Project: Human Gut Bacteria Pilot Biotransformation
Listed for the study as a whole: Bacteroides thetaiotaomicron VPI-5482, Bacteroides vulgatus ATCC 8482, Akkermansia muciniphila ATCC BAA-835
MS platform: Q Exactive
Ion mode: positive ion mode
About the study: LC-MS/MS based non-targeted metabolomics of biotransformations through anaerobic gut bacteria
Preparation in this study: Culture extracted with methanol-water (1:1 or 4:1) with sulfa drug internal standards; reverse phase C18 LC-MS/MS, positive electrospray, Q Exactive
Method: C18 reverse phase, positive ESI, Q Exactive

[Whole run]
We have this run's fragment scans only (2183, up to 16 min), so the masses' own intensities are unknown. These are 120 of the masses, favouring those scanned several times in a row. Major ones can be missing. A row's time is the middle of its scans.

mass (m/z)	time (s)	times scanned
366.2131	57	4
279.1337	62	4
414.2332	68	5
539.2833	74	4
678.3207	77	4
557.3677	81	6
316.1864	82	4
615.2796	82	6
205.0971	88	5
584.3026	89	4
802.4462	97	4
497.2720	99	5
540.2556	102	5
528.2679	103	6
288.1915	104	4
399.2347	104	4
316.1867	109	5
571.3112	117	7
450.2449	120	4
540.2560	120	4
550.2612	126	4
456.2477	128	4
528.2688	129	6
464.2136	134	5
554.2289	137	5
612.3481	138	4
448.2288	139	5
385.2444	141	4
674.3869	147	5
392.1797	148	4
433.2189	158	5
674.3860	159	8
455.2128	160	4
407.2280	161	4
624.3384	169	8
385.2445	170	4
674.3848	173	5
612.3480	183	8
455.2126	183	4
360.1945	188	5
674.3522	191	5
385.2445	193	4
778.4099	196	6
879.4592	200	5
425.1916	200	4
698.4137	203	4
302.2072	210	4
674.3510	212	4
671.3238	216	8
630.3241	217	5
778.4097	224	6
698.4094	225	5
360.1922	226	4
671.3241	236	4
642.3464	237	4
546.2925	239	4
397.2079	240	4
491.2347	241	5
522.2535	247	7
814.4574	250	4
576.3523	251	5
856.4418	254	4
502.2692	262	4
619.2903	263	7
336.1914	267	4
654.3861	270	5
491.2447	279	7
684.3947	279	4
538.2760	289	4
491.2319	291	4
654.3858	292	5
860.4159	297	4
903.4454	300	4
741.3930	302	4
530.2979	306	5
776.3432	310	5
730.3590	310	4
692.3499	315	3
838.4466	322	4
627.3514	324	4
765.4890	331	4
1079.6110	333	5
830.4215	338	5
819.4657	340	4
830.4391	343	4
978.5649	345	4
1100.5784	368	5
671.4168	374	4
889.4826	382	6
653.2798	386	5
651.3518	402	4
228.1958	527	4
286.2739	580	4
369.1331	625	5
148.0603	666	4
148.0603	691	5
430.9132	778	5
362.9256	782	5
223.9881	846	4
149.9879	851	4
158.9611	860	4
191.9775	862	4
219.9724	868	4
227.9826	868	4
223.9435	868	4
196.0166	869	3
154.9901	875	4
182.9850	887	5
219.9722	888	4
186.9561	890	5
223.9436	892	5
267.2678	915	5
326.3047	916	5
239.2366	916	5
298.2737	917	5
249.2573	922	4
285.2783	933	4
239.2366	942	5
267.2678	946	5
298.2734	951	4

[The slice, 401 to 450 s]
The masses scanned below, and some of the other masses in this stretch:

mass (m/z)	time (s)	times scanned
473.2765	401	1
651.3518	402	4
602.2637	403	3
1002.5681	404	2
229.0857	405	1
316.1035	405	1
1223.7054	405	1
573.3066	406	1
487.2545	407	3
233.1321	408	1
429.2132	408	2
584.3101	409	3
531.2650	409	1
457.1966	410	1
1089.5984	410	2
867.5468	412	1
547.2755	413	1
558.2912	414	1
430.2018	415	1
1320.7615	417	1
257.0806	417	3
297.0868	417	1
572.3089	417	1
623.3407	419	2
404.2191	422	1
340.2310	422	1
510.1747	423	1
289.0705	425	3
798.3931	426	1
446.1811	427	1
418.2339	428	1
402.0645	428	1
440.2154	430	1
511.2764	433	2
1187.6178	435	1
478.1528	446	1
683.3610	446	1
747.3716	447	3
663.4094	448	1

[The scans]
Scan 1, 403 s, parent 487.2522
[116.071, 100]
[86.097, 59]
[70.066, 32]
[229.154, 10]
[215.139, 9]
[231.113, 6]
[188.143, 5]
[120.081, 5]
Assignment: Tentative composition C25H35N4O6+. Confidence 0.66.
Peak assignments: m/z 231.113 C13H15N2O2+; m/z 229.154 C11H21N2O3+; m/z 215.139 C10H19N2O3+; m/z 188.143 C13H18N+; m/z 120.081 C8H10N+; m/z 116.071 C5H10NO2+; m/z 86.097 C5H12N+; m/z 70.066 C4H8N+
Candidates for C25H34N4O6 [M+H]+, with the chance of each: CC(C)CC(NC(=O)C(Cc1ccccc1)NC(=O)C1CCC(=O)N1)C(=O)N1CCCC1C(=O)O (in silico), p=14%; not listed, p=86%

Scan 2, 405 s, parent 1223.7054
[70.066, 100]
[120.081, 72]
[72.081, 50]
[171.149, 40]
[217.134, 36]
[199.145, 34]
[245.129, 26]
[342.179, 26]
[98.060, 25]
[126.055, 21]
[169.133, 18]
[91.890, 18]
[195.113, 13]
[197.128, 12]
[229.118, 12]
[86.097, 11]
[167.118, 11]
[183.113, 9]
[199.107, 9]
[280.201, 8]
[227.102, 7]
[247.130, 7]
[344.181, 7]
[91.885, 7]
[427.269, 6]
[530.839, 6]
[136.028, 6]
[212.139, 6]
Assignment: Tentative composition C60H95N12O15+. Confidence 0.53.
Peak assignments: m/z 344.181 C15H26N3O6+; m/z 342.179 C15H20N9O+; m/z 245.129 C14H17N2O2+; m/z 229.118 C10H17N2O4+; m/z 227.102 C10H15N2O4+; m/z 217.134 C13H17N2O+; m/z 212.139 C10H18N3O2+; m/z 199.145 C10H19N2O2+; m/z 199.107 C9H15N2O3+; m/z 197.128 C10H17N2O2+; m/z 195.113 C10H15N2O2+; m/z 183.113 C9H15N2O2+; m/z 171.149 C9H19N2O+; m/z 169.133 C9H17N2O+; m/z 167.118 C9H15N2O+; m/z 126.055 C6H8NO2+; m/z 120.081 C8H10N+; m/z 98.060 C5H8NO+; m/z 86.097 C5H12N+; m/z 72.081 C4H10N+; m/z 70.066 C4H8N+

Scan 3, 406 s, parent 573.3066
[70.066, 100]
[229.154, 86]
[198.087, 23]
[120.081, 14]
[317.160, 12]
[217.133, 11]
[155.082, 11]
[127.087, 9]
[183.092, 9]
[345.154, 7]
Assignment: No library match. No formula scored well. Low-mass fragments fit 155.082 C7H11N2O2+, 127.087 C6H11N2O+, 120.081 C8H10N+, 70.066 C4H8N+. Often a marker: 70.066 (proline immonium); isomers are possible.

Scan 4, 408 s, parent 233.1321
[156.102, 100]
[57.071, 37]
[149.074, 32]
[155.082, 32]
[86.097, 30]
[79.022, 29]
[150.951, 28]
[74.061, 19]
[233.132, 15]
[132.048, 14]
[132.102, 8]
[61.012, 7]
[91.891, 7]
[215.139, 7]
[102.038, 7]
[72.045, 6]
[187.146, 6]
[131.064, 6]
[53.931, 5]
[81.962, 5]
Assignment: Likely formula C10H20N2O2S ([M+H]+, ion C10H21N2O2S+). Confidence 0.79. Class: Carboxylic acids and derivatives.
Peak assignments: m/z 233.132 precursor; m/z 156.102 C8H14NO2+ (loss of C2H7NS); m/z 155.082 C7H11N2O2+; m/z 149.074 C5H13N2OS+ (loss of C5H8O); m/z 132.102 C6H14NO2+ (loss of C4H7NS); m/z 132.048 C5H10NOS+ (loss of C5H11NO); m/z 131.064 C5H11N2S+ (loss of C5H10O2); m/z 102.038 C4H8NS+ (loss of C6H13NO2); m/z 86.097 C5H12N+ (loss of C5H9NO2S); m/z 79.022 C2H7OS+ (loss of C8H14N2O); m/z 74.061 C3H8NO+ (loss of C7H13NOS); m/z 72.045 C3H6NO+ (loss of C7H15NOS); m/z 61.012 C2H5S+ (loss of C8H16N2O2); m/z 57.071 C4H9+ (loss of C6H12N2O2S)

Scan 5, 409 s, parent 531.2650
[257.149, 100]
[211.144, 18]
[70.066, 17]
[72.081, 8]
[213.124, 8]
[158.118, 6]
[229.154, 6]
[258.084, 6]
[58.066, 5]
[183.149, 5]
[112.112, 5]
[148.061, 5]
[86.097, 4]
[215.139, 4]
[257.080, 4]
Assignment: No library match. No formula scored well. Low-mass fragments fit 158.118 C8H16NO2+, 72.081 C4H10N+, 70.066 C4H8N+. Often a marker: 70.066 (proline immonium); isomers are possible.

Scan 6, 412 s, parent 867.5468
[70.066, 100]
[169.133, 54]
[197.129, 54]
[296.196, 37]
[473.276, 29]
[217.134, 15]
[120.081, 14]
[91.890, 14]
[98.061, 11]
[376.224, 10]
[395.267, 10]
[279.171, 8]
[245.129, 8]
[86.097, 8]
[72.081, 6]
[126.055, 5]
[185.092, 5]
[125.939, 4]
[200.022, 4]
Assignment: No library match. No formula scored well. Low-mass fragments fit 169.133 C9H17N2O+, 126.055 C6H8NO2+, 120.081 C8H10N+, 98.061 C5H8NO+, 86.097 C5H12N+, 72.081 C4H10N+, 70.066 C4H8N+. Often a marker: 70.066 (proline immonium); isomers are possible.

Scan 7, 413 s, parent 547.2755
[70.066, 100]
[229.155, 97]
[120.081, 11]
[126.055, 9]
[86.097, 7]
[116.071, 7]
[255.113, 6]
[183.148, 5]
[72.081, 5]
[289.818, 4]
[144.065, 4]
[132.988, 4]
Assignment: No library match. Formula candidates: C27H39N4O8+ 0.11. Low-mass fragments fit 126.055 C6H8NO2+, 120.081 C8H10N+, 116.071 C5H10NO2+, 86.097 C5H12N+, 70.066 C4H8N+. Often a marker: 70.066 (proline immonium); isomers are possible.

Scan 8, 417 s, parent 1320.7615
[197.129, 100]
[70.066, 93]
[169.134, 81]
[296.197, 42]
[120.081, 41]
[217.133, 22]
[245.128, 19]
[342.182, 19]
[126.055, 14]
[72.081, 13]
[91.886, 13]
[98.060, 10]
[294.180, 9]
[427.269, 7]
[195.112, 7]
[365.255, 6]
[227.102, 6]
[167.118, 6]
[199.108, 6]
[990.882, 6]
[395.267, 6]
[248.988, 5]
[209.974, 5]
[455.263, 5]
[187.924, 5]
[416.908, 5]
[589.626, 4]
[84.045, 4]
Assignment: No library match. No formula scored well. Low-mass fragments fit 169.134 C9H17N2O+, 167.118 C9H15N2O+, 126.055 C6H8NO2+, 120.081 C8H10N+, 98.060 C5H8NO+, 72.081 C4H10N+, 70.066 C4H8N+. Often a marker: 120.081 (phenylalanine immonium), 70.066 (proline immonium); isomers are possible.

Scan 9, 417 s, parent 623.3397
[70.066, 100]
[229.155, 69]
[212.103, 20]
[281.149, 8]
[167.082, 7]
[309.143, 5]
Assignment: Tentative composition C29H47N6O9+. Confidence 0.81.
Peak assignments: m/z 281.149 C14H21N2O4+; m/z 229.155 C11H21N2O3+; m/z 212.103 C9H14N3O3+; m/z 167.082 C8H11N2O2+; m/z 70.066 C4H8N+

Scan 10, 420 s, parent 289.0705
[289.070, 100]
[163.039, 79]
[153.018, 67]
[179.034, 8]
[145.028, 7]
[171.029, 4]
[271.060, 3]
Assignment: Likely Eriodictyol, O=C1CC(c2ccc(O)c(O)c2)Oc2cc(O)cc(O)c21 or a close isomer (C15H12O6, [M+H]+). Confidence 0.89. Class: Linear 1,3-diarylpropanoids.
Peak assignments: m/z 289.070 precursor; m/z 271.060 C15H11O5+ (loss of H2O); m/z 179.034 C9H7O4+ (loss of C6H6O2); m/z 171.029 C7H7O5+ (loss of C8H6O); m/z 163.039 C9H7O3+ (loss of C6H6O3); m/z 153.018 C7H5O4+ (loss of C8H8O2); m/z 145.028 C9H5O2+ (loss of C6H8O4)
Candidates for C15H12O6 [M+H]+, with the chance of each: Eriodictyol, O=C1CC(c2ccc(O)c(O)c2)Oc2cc(O)cc(O)c21, p=47%; 2',3,4,4',6'-pentahydroxychalcone, O=C(C=Cc1ccc(O)c(O)c1)c1c(O)cc(O)cc1O, p=22%; not listed, p=31%

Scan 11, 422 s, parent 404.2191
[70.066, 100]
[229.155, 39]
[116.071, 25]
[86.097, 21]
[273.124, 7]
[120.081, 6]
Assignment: Likely formula C21H29N3O5 ([M+H]+, ion C21H30N3O5+). Confidence 0.72.
Peak assignments: m/z 273.124 C15H17N2O3+ (loss of C6H13NO2); m/z 229.155 C11H21N2O3+ (loss of C10H9NO2); m/z 120.081 C8H10N+; m/z 116.071 C5H10NO2+; m/z 86.097 C5H12N+; m/z 70.066 C4H8N+

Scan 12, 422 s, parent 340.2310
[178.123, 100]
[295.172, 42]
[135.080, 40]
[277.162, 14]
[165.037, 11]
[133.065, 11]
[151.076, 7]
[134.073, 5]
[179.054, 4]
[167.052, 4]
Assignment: Likely formula C19H33NO2S ([M+H]+, ion C19H34NO2S+). Confidence 0.81.
Peak assignments: m/z 295.172 C17H27O2S+ (loss of C2H7N); m/z 277.162 C17H25OS+; m/z 178.123 C11H16NO+ (loss of C8H18OS); m/z 167.052 C9H11OS+ (loss of C10H23NO); m/z 165.037 C9H9OS+; m/z 151.076 C9H11O2+ (loss of C10H23NS); m/z 135.080 C9H11O+; m/z 133.065 C9H9O+

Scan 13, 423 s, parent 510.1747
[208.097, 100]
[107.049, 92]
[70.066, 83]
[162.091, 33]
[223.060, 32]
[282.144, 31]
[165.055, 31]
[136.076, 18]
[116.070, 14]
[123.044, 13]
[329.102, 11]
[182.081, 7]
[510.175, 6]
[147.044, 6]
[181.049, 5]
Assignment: Likely formula C27H27NO9 ([M+H]+, ion C27H28NO9+). Confidence 0.80. Class: Carboxylic acids and derivatives.
Peak assignments: m/z 510.175 precursor; m/z 329.102 C18H17O6+ (loss of C9H11NO3); m/z 223.060 C11H11O5+; m/z 208.097 C11H14NO3+; m/z 182.081 C9H12NO3+; m/z 165.055 C9H9O3+; m/z 162.091 C10H12NO+; m/z 147.044 C9H7O2+; m/z 136.076 C8H10NO+; m/z 123.044 C7H7O2+; m/z 116.070 C5H10NO2+; m/z 107.049 C7H7O+; m/z 70.066 C4H8N+

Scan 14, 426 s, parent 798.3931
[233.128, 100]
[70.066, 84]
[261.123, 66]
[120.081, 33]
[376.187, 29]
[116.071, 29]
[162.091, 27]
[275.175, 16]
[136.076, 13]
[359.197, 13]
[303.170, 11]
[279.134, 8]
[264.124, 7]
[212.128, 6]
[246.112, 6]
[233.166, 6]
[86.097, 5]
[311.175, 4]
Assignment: Tentative composition C40H56N5O12+. Confidence 0.58.
Peak assignments: m/z 376.187 C19H26N3O5+; m/z 359.197 C20H27N2O4+; m/z 311.175 C19H23N2O2+; m/z 303.170 C17H23N2O3+; m/z 279.134 C14H19N2O4+; m/z 275.175 C16H23N2O2+; m/z 261.123 C14H17N2O3+; m/z 246.112 C14H16NO3+; m/z 233.166 C14H21N2O+; m/z 233.128 C13H17N2O2+; m/z 212.128 C11H18NO3+; m/z 162.091 C10H12NO+; m/z 136.076 C8H10NO+; m/z 120.081 C8H10N+; m/z 116.071 C5H10NO2+; m/z 86.097 C5H12N+; m/z 70.066 C4H8N+

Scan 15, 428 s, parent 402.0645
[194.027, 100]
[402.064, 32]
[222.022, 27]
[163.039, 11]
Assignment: Likely formula C19H15NO7S ([M+H]+, ion C19H16NO7S+). Confidence 0.72.
Peak assignments: m/z 402.064 precursor; m/z 222.022 C10H8NO3S+ (loss of C9H8O4); m/z 194.027 C9H8NO2S+; m/z 163.039 C9H7O3+

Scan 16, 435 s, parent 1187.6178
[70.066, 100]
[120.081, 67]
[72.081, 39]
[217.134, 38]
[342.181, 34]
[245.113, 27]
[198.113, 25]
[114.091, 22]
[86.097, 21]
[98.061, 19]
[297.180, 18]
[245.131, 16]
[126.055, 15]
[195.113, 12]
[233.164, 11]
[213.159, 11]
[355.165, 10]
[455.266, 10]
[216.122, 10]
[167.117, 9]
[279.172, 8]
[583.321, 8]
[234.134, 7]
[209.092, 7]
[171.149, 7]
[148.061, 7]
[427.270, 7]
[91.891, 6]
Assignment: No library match. No formula scored well. Low-mass fragments fit 126.055 C6H8NO2+, 120.081 C8H10N+, 114.091 C6H12NO+, 98.061 C5H8NO+, 86.097 C5H12N+, 72.081 C4H10N+, 70.066 C4H8N+. Often a marker: 120.081 (phenylalanine immonium), 86.097 (leucine or isoleucine immonium), 70.066 (proline immonium); isomers are possible.

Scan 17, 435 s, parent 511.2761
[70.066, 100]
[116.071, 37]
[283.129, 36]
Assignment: Likely formula C24H38N4O8 ([M+H]+, ion C24H39N4O8+). This scan alone may not settle the call. Confidence 0.85.
Peak assignments: m/z 283.129 C13H19N2O5+; m/z 116.071 C5H10NO2+; m/z 70.066 C4H8N+

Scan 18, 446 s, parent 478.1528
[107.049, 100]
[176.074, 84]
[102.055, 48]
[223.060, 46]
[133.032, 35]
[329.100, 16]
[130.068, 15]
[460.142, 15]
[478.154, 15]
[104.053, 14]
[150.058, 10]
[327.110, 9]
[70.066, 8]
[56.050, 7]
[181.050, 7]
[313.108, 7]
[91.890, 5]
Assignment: Likely formula C23H27NO8S ([M+H]+, ion C23H28NO8S+). Confidence 0.88. Class: Carboxylic acids and derivatives.
Peak assignments: m/z 478.154 precursor; m/z 460.142 C23H26NO7S+ (loss of H2O); m/z 329.100 C22H17OS+; m/z 313.108 C18H17O5+ (loss of C5H11NO3S); m/z 223.060 C11H11O5+; m/z 181.050 C9H9O4+; m/z 176.074 C7H14NO2S+; m/z 150.058 C5H12NO2S+; m/z 133.032 C5H9O2S+; m/z 130.068 C6H12NS+; m/z 107.049 C7H7O+; m/z 104.053 C4H10NS+; m/z 102.055 C4H8NO2+; m/z 70.066 C4H8N+; m/z 56.050 C3H6N+

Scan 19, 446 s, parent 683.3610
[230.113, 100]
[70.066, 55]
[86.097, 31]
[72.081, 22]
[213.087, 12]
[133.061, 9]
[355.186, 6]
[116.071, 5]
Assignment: Tentative composition C31H51N6O11+. Confidence 0.88.
Peak assignments: m/z 355.186 C17H27N2O6+; m/z 230.113 C9H16N3O4+; m/z 213.087 C9H13N2O4+; m/z 133.061 C4H9N2O3+; m/z 116.071 C5H10NO2+; m/z 86.097 C5H12N+; m/z 72.081 C4H10N+; m/z 70.066 C4H8N+

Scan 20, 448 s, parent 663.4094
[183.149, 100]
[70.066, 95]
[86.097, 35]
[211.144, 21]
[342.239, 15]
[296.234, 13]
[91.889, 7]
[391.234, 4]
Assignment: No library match. No formula scored well. Low-mass fragments fit 86.097 C5H12N+, 70.066 C4H8N+. Often a marker: 86.097 (leucine or isoleucine immonium), 70.066 (proline immonium); isomers are possible.

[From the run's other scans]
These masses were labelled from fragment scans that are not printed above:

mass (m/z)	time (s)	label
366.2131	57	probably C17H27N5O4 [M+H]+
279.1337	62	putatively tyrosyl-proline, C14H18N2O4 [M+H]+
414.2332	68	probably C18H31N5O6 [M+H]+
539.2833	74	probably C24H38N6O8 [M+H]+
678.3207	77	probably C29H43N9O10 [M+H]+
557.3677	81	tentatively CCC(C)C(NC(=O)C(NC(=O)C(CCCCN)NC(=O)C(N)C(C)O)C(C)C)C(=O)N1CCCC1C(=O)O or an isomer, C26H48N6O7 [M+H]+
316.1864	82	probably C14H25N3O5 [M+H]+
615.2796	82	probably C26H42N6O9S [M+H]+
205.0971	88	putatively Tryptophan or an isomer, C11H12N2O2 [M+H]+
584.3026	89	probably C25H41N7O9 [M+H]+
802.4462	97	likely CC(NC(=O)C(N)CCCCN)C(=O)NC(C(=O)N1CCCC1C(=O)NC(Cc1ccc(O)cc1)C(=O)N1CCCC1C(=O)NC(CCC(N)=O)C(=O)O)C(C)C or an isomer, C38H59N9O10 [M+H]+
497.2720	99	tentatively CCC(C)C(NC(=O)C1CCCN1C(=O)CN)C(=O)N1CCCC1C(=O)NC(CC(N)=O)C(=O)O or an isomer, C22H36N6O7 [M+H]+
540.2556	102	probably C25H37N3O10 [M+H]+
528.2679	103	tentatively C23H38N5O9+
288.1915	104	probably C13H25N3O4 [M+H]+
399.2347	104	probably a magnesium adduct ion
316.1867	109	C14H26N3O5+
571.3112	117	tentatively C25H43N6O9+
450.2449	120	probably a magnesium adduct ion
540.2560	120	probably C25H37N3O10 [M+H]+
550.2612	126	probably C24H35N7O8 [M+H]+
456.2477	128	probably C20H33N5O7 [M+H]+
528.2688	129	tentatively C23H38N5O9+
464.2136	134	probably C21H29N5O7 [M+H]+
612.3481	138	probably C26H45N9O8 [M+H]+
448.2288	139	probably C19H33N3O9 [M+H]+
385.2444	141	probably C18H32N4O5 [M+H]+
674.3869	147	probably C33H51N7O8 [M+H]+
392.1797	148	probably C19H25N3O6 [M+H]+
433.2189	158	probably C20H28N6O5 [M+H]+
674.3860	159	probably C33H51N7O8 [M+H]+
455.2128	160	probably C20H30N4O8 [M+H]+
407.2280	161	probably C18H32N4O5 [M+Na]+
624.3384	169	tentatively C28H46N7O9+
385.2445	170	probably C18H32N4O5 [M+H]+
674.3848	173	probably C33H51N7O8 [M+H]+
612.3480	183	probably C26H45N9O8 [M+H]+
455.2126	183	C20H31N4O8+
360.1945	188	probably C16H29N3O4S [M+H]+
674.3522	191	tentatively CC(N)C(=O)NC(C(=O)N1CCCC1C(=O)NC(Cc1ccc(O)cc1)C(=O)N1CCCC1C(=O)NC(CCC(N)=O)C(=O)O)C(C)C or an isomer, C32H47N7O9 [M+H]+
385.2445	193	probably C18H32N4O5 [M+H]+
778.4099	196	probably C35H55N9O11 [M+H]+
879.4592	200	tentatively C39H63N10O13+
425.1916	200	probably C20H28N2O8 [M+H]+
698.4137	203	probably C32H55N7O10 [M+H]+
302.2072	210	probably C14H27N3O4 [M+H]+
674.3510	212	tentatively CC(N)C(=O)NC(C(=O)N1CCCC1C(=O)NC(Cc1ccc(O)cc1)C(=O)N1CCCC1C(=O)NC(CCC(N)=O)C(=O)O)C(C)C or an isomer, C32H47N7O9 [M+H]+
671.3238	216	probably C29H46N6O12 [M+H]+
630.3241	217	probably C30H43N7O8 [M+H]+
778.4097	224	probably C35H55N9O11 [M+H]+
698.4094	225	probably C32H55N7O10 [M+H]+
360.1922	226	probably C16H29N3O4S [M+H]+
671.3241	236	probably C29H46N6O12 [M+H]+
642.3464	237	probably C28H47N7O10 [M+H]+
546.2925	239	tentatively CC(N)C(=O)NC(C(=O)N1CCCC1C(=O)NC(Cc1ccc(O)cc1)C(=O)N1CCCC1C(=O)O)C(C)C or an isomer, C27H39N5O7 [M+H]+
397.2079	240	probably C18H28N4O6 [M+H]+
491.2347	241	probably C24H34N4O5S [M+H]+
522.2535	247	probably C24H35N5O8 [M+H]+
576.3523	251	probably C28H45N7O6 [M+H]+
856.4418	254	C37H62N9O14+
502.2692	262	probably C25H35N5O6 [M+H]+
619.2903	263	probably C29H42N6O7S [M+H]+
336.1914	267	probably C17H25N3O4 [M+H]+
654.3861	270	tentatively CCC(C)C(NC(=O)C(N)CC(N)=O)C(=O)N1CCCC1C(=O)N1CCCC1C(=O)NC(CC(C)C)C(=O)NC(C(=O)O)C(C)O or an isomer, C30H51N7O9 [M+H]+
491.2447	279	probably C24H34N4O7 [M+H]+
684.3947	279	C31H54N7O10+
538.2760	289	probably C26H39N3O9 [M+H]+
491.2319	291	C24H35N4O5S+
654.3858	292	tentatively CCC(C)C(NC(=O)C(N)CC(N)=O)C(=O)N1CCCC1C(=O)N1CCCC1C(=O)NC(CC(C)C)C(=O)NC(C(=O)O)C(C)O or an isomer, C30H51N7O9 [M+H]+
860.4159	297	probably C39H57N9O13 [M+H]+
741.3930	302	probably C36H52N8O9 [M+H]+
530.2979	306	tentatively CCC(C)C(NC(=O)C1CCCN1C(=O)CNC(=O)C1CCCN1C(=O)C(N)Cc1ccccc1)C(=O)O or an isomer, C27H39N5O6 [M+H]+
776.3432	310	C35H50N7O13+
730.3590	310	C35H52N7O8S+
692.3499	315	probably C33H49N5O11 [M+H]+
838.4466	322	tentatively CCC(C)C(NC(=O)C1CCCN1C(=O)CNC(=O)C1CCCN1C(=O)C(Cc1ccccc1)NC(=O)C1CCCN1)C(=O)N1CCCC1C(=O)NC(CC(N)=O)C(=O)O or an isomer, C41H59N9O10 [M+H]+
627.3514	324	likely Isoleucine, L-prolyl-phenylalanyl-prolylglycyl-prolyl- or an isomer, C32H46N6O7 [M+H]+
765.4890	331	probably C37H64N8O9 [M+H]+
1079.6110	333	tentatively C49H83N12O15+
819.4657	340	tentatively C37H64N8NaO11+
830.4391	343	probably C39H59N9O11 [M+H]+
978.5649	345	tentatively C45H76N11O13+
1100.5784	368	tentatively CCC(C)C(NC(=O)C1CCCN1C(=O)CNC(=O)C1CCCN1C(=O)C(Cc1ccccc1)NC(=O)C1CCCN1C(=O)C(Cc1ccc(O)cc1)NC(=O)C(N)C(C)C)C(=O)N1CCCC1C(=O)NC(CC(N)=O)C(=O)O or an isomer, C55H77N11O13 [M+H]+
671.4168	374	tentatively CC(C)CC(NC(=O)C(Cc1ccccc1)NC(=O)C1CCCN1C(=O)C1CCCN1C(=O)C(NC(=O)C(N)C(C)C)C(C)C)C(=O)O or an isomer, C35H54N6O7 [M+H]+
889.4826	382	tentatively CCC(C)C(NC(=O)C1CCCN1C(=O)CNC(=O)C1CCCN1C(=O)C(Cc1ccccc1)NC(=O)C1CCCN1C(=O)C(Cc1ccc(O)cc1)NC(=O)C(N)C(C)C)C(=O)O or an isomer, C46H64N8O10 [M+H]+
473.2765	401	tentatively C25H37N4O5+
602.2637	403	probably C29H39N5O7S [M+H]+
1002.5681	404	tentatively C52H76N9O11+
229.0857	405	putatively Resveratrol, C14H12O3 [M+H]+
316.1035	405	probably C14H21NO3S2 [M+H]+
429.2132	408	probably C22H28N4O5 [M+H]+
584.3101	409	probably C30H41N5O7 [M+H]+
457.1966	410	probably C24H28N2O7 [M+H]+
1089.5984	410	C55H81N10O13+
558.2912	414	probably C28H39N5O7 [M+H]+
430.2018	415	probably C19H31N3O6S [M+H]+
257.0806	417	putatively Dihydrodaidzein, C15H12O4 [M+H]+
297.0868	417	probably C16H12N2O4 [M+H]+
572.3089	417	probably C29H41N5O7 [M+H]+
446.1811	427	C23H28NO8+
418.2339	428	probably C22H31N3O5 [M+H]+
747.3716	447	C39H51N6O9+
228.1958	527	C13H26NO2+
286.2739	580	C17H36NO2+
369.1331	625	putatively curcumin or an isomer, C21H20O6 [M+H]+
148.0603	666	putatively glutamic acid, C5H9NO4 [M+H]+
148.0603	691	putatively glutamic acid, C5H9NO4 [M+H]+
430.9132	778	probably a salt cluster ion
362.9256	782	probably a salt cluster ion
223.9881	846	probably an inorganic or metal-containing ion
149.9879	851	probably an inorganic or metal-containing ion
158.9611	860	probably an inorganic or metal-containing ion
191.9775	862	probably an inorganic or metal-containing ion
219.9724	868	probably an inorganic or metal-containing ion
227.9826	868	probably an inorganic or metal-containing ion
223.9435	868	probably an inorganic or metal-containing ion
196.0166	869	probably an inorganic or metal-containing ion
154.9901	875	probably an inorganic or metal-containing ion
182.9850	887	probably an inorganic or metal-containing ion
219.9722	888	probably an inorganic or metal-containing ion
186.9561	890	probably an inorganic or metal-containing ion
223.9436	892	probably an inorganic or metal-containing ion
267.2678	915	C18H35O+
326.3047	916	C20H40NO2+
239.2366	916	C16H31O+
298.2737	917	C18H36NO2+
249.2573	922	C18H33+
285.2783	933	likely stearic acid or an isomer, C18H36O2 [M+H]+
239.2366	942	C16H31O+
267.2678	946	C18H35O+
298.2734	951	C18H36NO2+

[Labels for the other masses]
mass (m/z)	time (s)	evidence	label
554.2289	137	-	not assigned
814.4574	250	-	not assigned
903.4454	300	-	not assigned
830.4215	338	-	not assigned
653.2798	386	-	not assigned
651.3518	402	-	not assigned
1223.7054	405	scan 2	tentatively C60H95N12O15+
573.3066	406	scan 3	not assigned
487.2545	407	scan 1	tentatively C25H35N4O6+
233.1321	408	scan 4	probably C10H20N2O2S [M+H]+
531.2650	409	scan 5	not assigned
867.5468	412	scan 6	not assigned
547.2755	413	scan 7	not assigned
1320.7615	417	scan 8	not assigned
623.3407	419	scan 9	tentatively C29H47N6O9+
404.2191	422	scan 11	probably C21H29N3O5 [M+H]+
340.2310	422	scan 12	probably C19H33NO2S [M+H]+
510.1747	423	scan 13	probably C27H27NO9 [M+H]+
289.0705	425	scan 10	likely Eriodictyol or an isomer, C15H12O6 [M+H]+
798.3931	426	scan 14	tentatively C40H56N5O12+
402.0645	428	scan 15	probably C19H15NO7S [M+H]+
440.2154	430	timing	probably [M+Na]+ of the molecule that gives 418.2339 (C22H31N3O5)
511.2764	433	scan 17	probably C24H38N4O8 [M+H]+
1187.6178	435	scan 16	not assigned
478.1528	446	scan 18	probably C23H27NO8S [M+H]+
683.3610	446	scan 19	tentatively C31H51N6O11+
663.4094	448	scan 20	not assigned

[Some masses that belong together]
- At 428 s, 2 masses probably come from one molecule, C22H31N3O5: 418.2339 [M+H]+ and 440.2154 [M+Na]+.